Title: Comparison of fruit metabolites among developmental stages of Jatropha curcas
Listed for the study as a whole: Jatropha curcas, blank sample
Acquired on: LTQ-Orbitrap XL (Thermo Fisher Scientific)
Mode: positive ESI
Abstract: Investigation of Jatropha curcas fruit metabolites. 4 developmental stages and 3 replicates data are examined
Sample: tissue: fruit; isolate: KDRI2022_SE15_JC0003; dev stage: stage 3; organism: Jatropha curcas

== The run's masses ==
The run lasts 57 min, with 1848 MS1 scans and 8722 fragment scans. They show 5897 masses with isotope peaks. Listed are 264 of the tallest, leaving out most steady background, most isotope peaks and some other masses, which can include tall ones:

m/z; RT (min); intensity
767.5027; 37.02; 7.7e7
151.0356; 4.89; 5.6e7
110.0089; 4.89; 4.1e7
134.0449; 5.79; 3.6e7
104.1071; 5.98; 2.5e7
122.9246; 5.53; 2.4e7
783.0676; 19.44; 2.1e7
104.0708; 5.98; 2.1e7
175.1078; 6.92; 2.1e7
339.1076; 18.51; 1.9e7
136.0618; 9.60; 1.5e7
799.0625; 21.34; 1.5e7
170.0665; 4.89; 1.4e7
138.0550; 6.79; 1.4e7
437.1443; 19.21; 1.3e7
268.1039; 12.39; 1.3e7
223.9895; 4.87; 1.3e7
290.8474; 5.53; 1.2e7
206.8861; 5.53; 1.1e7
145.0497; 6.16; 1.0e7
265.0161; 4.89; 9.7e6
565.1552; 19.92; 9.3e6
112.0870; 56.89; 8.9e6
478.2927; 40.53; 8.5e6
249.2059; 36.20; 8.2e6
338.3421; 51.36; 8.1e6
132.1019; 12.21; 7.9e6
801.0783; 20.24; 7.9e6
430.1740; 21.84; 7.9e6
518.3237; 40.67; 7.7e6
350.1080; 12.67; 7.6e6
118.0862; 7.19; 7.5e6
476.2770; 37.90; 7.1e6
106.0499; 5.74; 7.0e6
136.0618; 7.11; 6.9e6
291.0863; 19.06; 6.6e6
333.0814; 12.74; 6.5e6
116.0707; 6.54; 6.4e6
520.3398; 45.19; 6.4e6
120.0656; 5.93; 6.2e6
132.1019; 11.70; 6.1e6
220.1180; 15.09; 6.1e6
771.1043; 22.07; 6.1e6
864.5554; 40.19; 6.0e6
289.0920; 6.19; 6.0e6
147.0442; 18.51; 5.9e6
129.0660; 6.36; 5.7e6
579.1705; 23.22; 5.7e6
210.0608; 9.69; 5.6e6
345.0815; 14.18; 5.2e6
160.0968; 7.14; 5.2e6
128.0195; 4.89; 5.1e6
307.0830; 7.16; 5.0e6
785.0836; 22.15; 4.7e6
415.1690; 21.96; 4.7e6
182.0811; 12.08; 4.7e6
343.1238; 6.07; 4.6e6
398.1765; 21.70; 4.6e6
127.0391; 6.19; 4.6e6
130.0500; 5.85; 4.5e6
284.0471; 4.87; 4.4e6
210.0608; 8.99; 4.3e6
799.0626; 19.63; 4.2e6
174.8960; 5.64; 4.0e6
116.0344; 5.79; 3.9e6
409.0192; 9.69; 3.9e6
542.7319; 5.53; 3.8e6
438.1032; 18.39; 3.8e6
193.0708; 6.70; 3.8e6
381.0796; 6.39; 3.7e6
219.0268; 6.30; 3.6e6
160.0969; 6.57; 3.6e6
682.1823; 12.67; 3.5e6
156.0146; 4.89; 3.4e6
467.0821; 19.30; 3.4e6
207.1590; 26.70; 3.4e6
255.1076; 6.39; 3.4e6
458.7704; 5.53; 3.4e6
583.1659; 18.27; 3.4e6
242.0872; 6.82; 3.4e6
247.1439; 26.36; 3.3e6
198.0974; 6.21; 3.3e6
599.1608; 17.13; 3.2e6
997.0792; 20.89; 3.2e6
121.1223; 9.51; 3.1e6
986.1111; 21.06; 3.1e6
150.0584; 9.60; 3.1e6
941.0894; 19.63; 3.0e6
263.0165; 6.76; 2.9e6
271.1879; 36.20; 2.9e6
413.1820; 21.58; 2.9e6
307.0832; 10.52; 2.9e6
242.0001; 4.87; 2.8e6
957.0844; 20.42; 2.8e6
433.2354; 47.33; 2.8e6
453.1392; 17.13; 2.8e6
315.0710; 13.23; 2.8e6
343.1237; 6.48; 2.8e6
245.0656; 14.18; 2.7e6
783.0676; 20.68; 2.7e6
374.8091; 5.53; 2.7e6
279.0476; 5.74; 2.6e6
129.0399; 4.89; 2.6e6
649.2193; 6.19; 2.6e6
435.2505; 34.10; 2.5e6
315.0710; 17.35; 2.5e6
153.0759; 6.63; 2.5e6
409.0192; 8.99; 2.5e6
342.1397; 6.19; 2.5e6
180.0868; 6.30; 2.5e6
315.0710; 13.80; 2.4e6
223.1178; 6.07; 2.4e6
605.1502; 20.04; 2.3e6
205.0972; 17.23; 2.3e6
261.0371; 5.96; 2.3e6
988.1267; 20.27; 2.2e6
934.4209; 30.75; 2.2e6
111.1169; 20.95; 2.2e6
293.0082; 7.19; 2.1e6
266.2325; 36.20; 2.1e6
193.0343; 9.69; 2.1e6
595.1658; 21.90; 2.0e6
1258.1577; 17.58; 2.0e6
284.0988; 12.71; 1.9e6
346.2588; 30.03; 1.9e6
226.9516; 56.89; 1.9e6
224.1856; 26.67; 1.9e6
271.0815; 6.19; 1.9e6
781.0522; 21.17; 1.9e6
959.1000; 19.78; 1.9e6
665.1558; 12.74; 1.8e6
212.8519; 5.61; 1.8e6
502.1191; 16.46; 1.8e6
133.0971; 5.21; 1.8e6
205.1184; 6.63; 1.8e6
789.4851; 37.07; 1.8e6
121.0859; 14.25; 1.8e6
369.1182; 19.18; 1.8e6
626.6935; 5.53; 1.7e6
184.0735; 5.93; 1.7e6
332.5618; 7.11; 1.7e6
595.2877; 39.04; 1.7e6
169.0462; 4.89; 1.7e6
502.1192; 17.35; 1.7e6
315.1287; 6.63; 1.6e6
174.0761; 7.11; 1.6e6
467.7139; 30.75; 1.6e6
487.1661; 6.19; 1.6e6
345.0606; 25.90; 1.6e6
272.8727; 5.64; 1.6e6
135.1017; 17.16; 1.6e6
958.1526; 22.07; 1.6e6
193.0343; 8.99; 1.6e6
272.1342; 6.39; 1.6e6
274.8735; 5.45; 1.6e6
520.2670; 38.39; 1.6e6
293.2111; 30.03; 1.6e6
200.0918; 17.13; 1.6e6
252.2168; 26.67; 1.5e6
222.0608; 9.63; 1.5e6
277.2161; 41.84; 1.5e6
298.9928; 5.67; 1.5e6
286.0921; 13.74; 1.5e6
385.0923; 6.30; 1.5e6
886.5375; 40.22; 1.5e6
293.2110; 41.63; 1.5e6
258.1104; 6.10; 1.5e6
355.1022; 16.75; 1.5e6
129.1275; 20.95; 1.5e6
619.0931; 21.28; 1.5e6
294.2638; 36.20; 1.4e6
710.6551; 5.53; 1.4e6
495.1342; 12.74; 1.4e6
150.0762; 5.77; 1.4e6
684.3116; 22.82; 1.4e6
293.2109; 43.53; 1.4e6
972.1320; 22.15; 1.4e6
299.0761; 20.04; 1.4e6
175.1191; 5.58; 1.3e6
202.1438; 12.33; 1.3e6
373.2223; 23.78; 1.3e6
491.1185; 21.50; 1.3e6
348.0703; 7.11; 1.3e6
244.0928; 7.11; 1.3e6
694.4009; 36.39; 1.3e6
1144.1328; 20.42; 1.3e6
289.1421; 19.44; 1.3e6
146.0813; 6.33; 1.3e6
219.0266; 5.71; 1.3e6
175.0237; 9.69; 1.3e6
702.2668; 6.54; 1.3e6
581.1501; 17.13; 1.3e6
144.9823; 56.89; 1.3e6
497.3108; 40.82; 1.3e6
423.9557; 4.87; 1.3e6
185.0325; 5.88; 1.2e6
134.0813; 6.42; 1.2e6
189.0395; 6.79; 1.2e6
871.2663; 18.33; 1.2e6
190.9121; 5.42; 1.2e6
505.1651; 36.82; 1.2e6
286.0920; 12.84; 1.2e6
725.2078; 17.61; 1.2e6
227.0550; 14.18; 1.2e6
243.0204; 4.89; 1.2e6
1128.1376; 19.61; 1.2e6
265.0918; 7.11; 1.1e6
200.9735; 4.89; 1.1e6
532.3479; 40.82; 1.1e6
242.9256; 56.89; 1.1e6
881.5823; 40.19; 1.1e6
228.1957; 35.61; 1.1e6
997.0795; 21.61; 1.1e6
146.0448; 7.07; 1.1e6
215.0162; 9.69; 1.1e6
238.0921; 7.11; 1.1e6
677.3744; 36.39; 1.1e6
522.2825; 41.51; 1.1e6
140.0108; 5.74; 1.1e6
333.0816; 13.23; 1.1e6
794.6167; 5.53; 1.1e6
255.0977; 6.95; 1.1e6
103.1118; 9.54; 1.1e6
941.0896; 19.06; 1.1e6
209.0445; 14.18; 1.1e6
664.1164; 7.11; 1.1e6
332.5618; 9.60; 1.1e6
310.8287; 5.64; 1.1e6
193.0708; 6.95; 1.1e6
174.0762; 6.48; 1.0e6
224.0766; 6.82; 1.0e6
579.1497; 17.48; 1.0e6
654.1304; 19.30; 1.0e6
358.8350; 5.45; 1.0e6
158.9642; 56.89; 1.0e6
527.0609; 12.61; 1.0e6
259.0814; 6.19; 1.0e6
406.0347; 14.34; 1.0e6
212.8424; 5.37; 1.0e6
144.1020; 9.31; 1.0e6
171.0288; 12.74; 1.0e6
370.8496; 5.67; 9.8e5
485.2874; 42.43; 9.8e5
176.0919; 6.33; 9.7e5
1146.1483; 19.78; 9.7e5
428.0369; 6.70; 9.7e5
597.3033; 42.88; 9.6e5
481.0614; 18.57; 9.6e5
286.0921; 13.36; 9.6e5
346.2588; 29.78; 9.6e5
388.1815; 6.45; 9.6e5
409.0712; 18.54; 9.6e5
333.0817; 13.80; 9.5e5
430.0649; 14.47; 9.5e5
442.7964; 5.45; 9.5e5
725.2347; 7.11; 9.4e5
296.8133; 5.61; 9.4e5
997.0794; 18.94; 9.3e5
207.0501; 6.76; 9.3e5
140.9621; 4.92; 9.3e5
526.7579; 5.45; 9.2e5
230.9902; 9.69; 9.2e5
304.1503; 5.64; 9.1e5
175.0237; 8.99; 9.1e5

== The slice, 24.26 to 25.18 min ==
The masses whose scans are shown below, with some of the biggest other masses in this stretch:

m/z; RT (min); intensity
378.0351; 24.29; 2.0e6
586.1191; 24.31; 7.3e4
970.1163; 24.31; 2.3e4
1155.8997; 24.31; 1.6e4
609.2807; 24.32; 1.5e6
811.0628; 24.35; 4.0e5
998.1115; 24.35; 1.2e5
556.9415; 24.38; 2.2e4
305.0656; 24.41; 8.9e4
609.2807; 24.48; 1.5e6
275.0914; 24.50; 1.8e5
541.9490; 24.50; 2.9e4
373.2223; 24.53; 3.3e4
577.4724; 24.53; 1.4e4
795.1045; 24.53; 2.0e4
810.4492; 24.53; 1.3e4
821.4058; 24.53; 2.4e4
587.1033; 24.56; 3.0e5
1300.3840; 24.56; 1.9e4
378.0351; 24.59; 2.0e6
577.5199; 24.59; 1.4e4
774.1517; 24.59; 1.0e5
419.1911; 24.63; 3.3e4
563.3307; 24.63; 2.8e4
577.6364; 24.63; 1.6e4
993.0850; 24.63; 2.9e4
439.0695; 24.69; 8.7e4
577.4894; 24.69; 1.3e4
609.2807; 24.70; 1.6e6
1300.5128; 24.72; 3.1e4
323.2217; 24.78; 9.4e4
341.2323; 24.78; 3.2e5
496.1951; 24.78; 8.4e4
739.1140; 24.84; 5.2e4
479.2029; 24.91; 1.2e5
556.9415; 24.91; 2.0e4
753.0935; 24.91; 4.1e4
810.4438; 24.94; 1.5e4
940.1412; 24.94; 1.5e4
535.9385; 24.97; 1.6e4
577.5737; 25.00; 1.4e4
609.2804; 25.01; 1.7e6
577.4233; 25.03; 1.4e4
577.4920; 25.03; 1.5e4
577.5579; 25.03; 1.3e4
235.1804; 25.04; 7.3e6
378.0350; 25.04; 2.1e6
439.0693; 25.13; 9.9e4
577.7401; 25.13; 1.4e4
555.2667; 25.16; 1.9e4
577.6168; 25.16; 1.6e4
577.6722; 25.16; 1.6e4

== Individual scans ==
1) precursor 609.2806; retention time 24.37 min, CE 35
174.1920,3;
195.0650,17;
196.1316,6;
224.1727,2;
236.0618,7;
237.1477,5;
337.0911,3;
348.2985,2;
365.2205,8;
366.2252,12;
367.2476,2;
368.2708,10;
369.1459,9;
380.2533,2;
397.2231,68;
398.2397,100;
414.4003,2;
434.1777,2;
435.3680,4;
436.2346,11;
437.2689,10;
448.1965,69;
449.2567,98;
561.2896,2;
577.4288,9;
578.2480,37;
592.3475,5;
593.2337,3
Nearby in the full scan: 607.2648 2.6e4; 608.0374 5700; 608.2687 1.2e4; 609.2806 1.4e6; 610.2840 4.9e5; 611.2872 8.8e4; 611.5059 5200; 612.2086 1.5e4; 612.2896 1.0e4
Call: Best ion formula, uncertain: C33H41N2O9+.
Peaks: 448.1965 C23H30NO8+ | 436.2346 C23H34NO7+ | 397.2231 C21H33O7+ | 237.1477 C14H21O3+ | 196.1316 C11H18NO2+ | 195.0650 C10H11O4+

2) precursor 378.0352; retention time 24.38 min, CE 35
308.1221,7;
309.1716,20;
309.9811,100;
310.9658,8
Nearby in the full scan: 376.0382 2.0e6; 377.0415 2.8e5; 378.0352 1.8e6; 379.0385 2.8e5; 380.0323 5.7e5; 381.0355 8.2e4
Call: Reads as inorganic or metal-containing ion.

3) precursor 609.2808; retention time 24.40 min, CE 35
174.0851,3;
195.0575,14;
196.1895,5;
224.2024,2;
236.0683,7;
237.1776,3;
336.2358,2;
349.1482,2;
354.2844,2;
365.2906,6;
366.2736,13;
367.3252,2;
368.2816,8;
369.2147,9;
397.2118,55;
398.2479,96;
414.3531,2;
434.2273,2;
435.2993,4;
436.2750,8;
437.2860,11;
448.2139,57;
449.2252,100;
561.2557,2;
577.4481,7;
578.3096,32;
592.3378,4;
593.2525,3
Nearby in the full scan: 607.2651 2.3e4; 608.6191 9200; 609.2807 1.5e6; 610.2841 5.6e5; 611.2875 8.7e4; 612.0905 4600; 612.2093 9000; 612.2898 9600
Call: Tentatively Reserpine, COC(=O)C1C2CC3c4[nH]c5cc(OC)ccc5c4CCN3CC2CC(OC(=O)c2cc(OC)c(OC)c(OC)c2)C1OC (C33H40N2O9, [M+H]+). A better scan would help confirm this.
Candidates for C33H40N2O9 [M+H]+, with the chance of each: 0.57 Reserpine, COC(=O)C1C2CC3c4[nH]c5cc(OC)ccc5c4CCN3CC2CC(OC(=O)c2cc(OC)c(OC)c(OC)c2)C1OC | 0.20 Methoserpidine, COC(=O)C1C2CC3c4[nH]c5ccc(OC)cc5c4CCN3CC2CC(OC(=O)c2cc(OC)c(OC)c(OC)c2)C1OC | 0.23 not listed
Peaks: 448.2139 C27H30NO5+ | 437.2860 C32H37O+ | 398.2479 C28H32NO+ | 397.2118 C23H29N2O4+

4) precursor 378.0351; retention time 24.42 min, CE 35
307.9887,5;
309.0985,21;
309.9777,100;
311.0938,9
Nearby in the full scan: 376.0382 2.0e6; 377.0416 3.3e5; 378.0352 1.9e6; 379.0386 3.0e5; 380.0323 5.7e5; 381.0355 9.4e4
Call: Reads as inorganic or metal-containing ion. A better scan would help confirm this.

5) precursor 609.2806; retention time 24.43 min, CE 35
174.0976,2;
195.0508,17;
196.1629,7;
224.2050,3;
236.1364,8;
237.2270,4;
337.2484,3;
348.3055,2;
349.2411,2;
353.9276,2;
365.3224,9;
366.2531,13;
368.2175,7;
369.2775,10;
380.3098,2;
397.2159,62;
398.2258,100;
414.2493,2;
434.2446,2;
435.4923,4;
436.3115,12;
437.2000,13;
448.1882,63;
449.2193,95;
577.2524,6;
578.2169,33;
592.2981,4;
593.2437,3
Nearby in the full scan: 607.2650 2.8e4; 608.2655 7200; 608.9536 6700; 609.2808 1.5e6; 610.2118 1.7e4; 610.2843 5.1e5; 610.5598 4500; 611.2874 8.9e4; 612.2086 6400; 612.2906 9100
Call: Best ion formula, uncertain: C33H41N2O9+.
Peaks: 577.2524 C32H37N2O8+ loss of CH4O | 437.2000 C26H29O6+ | 195.0508 C6H11O7+

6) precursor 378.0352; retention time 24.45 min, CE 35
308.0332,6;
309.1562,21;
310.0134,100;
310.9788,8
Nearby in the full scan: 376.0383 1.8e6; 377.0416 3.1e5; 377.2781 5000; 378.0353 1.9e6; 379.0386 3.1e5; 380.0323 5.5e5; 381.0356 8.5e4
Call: Reads as inorganic or metal-containing ion. A better scan would help confirm this.

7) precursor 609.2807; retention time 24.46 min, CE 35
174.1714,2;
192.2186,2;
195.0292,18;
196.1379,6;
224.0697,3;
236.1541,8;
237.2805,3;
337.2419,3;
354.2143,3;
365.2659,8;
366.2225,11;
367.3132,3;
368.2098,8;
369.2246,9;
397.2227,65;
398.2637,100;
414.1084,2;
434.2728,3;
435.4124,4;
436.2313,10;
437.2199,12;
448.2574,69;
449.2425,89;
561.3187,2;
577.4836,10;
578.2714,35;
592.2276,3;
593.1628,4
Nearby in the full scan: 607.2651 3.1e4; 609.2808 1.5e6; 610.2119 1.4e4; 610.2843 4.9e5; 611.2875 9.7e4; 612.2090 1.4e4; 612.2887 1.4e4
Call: Best ion formula, uncertain: C33H41N2O9+. A better scan would help confirm this.
Peaks: 449.2425 C27H33N2O4+ | 397.2227 C21H33O7+ | 366.2225 C27H28N+ | 195.0292 C9H7O5+

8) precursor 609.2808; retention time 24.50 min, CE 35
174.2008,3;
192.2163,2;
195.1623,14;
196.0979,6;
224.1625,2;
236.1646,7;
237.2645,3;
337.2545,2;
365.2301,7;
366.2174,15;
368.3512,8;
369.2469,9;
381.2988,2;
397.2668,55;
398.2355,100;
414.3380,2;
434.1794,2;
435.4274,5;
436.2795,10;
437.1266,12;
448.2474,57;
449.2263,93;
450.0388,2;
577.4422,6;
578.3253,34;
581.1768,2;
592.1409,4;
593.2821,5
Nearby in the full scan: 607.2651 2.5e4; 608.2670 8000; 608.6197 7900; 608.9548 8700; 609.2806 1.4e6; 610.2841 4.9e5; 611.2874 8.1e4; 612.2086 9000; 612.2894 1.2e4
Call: Tentatively Reserpine, COC(=O)C1C2CC3c4[nH]c5cc(OC)ccc5c4CCN3CC2CC(OC(=O)c2cc(OC)c(OC)c(OC)c2)C1OC (C33H40N2O9, [M+H]+). A better scan would help confirm this.
Candidates for C33H40N2O9 [M+H]+, with the chance of each: 0.57 Reserpine, COC(=O)C1C2CC3c4[nH]c5cc(OC)ccc5c4CCN3CC2CC(OC(=O)c2cc(OC)c(OC)c(OC)c2)C1OC | 0.20 Methoserpidine, COC(=O)C1C2CC3c4[nH]c5ccc(OC)cc5c4CCN3CC2CC(OC(=O)c2cc(OC)c(OC)c(OC)c2)C1OC | 0.23 not listed
Peaks: 448.2474 C28H34NO4+ | 437.1266 C24H21O8+ | 236.1646 C14H22NO2+ | 196.0979 C10H14NO3+

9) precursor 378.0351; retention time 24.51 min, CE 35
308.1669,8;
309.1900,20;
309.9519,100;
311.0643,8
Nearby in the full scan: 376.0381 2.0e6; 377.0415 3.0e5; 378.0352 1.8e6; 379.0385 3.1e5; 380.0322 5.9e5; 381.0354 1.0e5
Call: Reads as inorganic or metal-containing ion. A better scan would help confirm this.

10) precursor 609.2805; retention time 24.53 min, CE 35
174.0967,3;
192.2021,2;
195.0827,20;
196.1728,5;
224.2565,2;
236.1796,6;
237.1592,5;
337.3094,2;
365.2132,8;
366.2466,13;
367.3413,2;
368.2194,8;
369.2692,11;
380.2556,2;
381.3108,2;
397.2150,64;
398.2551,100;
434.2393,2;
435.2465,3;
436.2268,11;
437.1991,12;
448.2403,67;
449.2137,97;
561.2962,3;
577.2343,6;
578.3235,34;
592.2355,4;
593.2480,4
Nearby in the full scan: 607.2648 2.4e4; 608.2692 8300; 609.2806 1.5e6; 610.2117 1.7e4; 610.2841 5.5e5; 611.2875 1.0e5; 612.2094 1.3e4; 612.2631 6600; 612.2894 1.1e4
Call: Best ion formula, uncertain: C33H41N2O9+. A better scan would help confirm this.
Peaks: 437.1991 C26H29O6+ | 436.2268 C30H30NO2+ | 365.2132 C24H29O3+ | 237.1592 C13H21N2O2+

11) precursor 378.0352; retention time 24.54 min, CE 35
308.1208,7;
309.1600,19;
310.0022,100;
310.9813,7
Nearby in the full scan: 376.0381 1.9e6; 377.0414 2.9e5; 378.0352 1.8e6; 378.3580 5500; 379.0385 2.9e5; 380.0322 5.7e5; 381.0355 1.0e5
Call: Reads as inorganic or metal-containing ion. A better scan would help confirm this.

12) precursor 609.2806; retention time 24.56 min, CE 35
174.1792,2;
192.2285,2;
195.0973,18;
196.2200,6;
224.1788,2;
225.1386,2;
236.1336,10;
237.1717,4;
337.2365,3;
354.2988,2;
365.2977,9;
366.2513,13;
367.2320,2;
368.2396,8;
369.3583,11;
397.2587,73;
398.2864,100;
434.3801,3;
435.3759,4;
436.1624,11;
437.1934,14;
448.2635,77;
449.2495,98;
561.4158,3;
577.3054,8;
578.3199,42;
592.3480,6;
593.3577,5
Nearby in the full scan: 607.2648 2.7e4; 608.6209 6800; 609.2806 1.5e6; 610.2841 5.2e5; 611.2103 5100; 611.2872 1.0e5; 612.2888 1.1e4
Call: Tentatively Reserpine, COC(=O)C1C2CC3c4[nH]c5cc(OC)ccc5c4CCN3CC2CC(OC(=O)c2cc(OC)c(OC)c(OC)c2)C1OC (C33H40N2O9, [M+H]+). A better scan would help confirm this.
Candidates for C33H40N2O9 [M+H]+, with the chance of each: 0.58 Reserpine, COC(=O)C1C2CC3c4[nH]c5cc(OC)ccc5c4CCN3CC2CC(OC(=O)c2cc(OC)c(OC)c(OC)c2)C1OC | 0.11 Methoserpidine, COC(=O)C1C2CC3c4[nH]c5ccc(OC)cc5c4CCN3CC2CC(OC(=O)c2cc(OC)c(OC)c(OC)c2)C1OC | 0.31 not listed
Peaks: 448.2635 C32H34NO+ | 436.1624 C21H26NO9+ | 398.2864 C29H36N+ | 365.2977 C25H37N2+ | 195.0973 C6H15N2O5+

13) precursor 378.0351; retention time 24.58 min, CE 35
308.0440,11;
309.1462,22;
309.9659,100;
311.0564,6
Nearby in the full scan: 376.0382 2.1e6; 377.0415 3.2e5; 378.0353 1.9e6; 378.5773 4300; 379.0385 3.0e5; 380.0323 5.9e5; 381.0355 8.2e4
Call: Reads as inorganic or metal-containing ion. A better scan would help confirm this.

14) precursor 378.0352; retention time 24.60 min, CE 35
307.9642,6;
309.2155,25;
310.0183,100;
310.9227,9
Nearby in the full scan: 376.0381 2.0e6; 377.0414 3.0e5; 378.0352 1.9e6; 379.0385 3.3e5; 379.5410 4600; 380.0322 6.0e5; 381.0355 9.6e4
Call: Reads as inorganic or metal-containing ion. A better scan would help confirm this.

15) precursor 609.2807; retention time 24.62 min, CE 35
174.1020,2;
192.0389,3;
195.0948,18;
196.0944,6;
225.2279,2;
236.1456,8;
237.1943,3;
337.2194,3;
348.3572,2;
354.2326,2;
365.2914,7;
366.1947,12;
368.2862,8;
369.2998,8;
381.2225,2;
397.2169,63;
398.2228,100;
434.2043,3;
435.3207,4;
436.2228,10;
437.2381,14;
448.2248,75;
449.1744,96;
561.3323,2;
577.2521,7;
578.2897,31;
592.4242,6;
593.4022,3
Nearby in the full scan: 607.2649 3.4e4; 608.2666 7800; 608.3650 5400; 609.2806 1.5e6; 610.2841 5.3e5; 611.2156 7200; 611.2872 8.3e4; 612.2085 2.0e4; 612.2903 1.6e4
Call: Tentatively Reserpine, COC(=O)C1C2CC3c4[nH]c5cc(OC)ccc5c4CCN3CC2CC(OC(=O)c2cc(OC)c(OC)c(OC)c2)C1OC (C33H40N2O9, [M+H]+). A better scan would help confirm this.
Candidates for C33H40N2O9 [M+H]+, with the chance of each: 0.52 Reserpine, COC(=O)C1C2CC3c4[nH]c5cc(OC)ccc5c4CCN3CC2CC(OC(=O)c2cc(OC)c(OC)c(OC)c2)C1OC | 0.05 Methoserpidine, COC(=O)C1C2CC3c4[nH]c5ccc(OC)cc5c4CCN3CC2CC(OC(=O)c2cc(OC)c(OC)c(OC)c2)C1OC | 0.43 not listed
Peaks: 577.2521 C32H37N2O8+ loss of CH4O | 448.2248 C31H30NO2+ | 236.1456 C17H18N+

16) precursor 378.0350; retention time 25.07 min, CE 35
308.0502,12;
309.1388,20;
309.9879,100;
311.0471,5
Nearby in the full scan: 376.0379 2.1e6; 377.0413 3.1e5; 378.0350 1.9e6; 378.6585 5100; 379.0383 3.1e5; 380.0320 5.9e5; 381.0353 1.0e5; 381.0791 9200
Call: Reads as inorganic or metal-containing ion. A better scan would help confirm this.

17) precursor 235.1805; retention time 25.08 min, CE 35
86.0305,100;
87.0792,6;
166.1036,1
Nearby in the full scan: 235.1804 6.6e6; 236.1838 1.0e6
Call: Best ion formula, uncertain: C14H23N2O+. Much of the strong signal is not assigned to this ion.

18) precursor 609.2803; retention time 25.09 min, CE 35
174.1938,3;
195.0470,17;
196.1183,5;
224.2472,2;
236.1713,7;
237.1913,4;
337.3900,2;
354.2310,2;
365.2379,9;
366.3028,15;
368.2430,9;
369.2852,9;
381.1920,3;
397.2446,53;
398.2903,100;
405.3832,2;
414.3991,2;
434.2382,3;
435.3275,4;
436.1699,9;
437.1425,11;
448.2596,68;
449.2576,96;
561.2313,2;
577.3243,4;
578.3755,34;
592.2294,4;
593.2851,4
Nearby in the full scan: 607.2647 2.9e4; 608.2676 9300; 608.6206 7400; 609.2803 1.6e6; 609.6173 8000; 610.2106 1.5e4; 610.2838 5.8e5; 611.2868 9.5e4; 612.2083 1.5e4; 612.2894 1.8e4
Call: Best ion formula, uncertain: C33H41N2O9+. A better scan would help confirm this.

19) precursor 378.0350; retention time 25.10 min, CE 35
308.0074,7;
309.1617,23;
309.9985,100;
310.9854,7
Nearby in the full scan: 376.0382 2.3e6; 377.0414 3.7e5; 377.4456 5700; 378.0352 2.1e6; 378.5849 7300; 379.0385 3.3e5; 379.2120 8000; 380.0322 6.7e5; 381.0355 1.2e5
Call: Reads as inorganic or metal-containing ion. A better scan would help confirm this.

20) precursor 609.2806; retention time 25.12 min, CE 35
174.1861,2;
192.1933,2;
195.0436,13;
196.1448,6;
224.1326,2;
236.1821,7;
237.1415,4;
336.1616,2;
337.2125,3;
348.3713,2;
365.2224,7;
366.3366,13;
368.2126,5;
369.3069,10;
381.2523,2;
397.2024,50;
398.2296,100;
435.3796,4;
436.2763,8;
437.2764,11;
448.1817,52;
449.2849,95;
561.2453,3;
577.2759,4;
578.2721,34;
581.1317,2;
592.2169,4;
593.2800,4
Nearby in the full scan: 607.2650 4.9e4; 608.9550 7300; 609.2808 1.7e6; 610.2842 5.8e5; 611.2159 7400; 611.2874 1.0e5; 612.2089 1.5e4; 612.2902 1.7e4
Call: Tentatively Reserpine, COC(=O)C1C2CC3c4[nH]c5cc(OC)ccc5c4CCN3CC2CC(OC(=O)c2cc(OC)c(OC)c(OC)c2)C1OC (C33H40N2O9, [M+H]+). A better scan would help confirm this.
Candidates for C33H40N2O9 [M+H]+, with the chance of each: 0.58 Reserpine, COC(=O)C1C2CC3c4[nH]c5cc(OC)ccc5c4CCN3CC2CC(OC(=O)c2cc(OC)c(OC)c(OC)c2)C1OC | 0.10 Methoserpidine, COC(=O)C1C2CC3c4[nH]c5ccc(OC)cc5c4CCN3CC2CC(OC(=O)c2cc(OC)c(OC)c(OC)c2)C1OC | 0.32 not listed
Peaks: 397.2024 C24H29O5+ | 365.2224 C23H29N2O2+ | 195.0436 C13H7O2+

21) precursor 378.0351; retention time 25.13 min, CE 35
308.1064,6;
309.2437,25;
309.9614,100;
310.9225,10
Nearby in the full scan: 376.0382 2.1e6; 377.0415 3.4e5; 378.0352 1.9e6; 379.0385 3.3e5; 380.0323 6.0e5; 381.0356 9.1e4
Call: Reads as inorganic or metal-containing ion. A better scan would help confirm this.

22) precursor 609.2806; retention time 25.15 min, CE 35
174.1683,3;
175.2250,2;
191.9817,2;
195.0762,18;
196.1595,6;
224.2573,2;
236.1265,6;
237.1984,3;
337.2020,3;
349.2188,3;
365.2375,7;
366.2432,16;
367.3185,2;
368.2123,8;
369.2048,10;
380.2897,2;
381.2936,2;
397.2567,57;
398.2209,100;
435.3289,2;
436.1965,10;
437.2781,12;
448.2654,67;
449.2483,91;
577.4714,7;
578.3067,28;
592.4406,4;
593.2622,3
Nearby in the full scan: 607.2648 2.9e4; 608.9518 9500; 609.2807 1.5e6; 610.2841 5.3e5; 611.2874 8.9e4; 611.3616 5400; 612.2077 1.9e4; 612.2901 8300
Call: Tentatively Reserpine, COC(=O)C1C2CC3c4[nH]c5cc(OC)ccc5c4CCN3CC2CC(OC(=O)c2cc(OC)c(OC)c(OC)c2)C1OC (C33H40N2O9, [M+H]+). A better scan would help confirm this.
Candidates for C33H40N2O9 [M+H]+, with the chance of each: 0.52 Reserpine, COC(=O)C1C2CC3c4[nH]c5cc(OC)ccc5c4CCN3CC2CC(OC(=O)c2cc(OC)c(OC)c(OC)c2)C1OC | 0.08 Methoserpidine, COC(=O)C1C2CC3c4[nH]c5ccc(OC)cc5c4CCN3CC2CC(OC(=O)c2cc(OC)c(OC)c(OC)c2)C1OC | 0.40 not listed
Peaks: 437.2781 C27H37N2O3+ | 436.1965 C22H30NO8+ | 366.2432 C24H32NO2+ | 236.1265 C13H18NO3+ | 195.0762 C9H11N2O3+

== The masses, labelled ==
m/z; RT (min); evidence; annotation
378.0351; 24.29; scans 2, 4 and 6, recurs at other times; probably an inorganic or metal-containing ion (perhaps background, or a peak's tail)
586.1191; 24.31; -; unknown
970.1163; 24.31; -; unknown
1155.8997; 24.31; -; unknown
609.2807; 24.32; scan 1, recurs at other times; tentatively C33H41N2O9+ (perhaps background, or a peak's tail)
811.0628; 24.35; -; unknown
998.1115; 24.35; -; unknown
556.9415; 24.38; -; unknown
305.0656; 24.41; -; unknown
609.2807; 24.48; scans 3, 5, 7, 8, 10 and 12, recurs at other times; tentatively Reserpine, C33H40N2O9 [M+H]+, often an added standard (perhaps background, or a peak's tail)
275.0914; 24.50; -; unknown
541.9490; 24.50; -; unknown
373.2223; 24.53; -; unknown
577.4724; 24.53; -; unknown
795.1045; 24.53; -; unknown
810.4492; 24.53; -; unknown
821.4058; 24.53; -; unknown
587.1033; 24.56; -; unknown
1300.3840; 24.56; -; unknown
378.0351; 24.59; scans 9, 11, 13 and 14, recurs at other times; probably an inorganic or metal-containing ion (perhaps background, or a peak's tail)
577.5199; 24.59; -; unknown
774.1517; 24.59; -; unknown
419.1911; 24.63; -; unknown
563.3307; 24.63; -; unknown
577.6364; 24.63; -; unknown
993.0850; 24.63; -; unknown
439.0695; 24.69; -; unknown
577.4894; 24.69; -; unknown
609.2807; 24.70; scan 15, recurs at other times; tentatively Reserpine, C33H40N2O9 [M+H]+, often an added standard (perhaps background, or a peak's tail)
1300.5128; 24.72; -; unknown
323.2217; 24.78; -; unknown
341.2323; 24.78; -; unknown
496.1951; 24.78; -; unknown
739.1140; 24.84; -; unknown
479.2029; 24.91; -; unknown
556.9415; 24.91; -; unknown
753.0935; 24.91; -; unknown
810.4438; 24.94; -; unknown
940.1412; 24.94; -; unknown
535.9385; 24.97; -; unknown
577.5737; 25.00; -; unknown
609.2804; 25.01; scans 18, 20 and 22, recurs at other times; tentatively Reserpine, C33H40N2O9 [M+H]+, often an added standard (perhaps background, or a peak's tail)
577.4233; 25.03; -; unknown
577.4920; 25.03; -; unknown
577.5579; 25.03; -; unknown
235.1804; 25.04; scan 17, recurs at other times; tentatively C14H23N2O+ (the spectrum may be mixed) (perhaps background, or a peak's tail)
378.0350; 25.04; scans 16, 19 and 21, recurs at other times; probably an inorganic or metal-containing ion (perhaps background, or a peak's tail)
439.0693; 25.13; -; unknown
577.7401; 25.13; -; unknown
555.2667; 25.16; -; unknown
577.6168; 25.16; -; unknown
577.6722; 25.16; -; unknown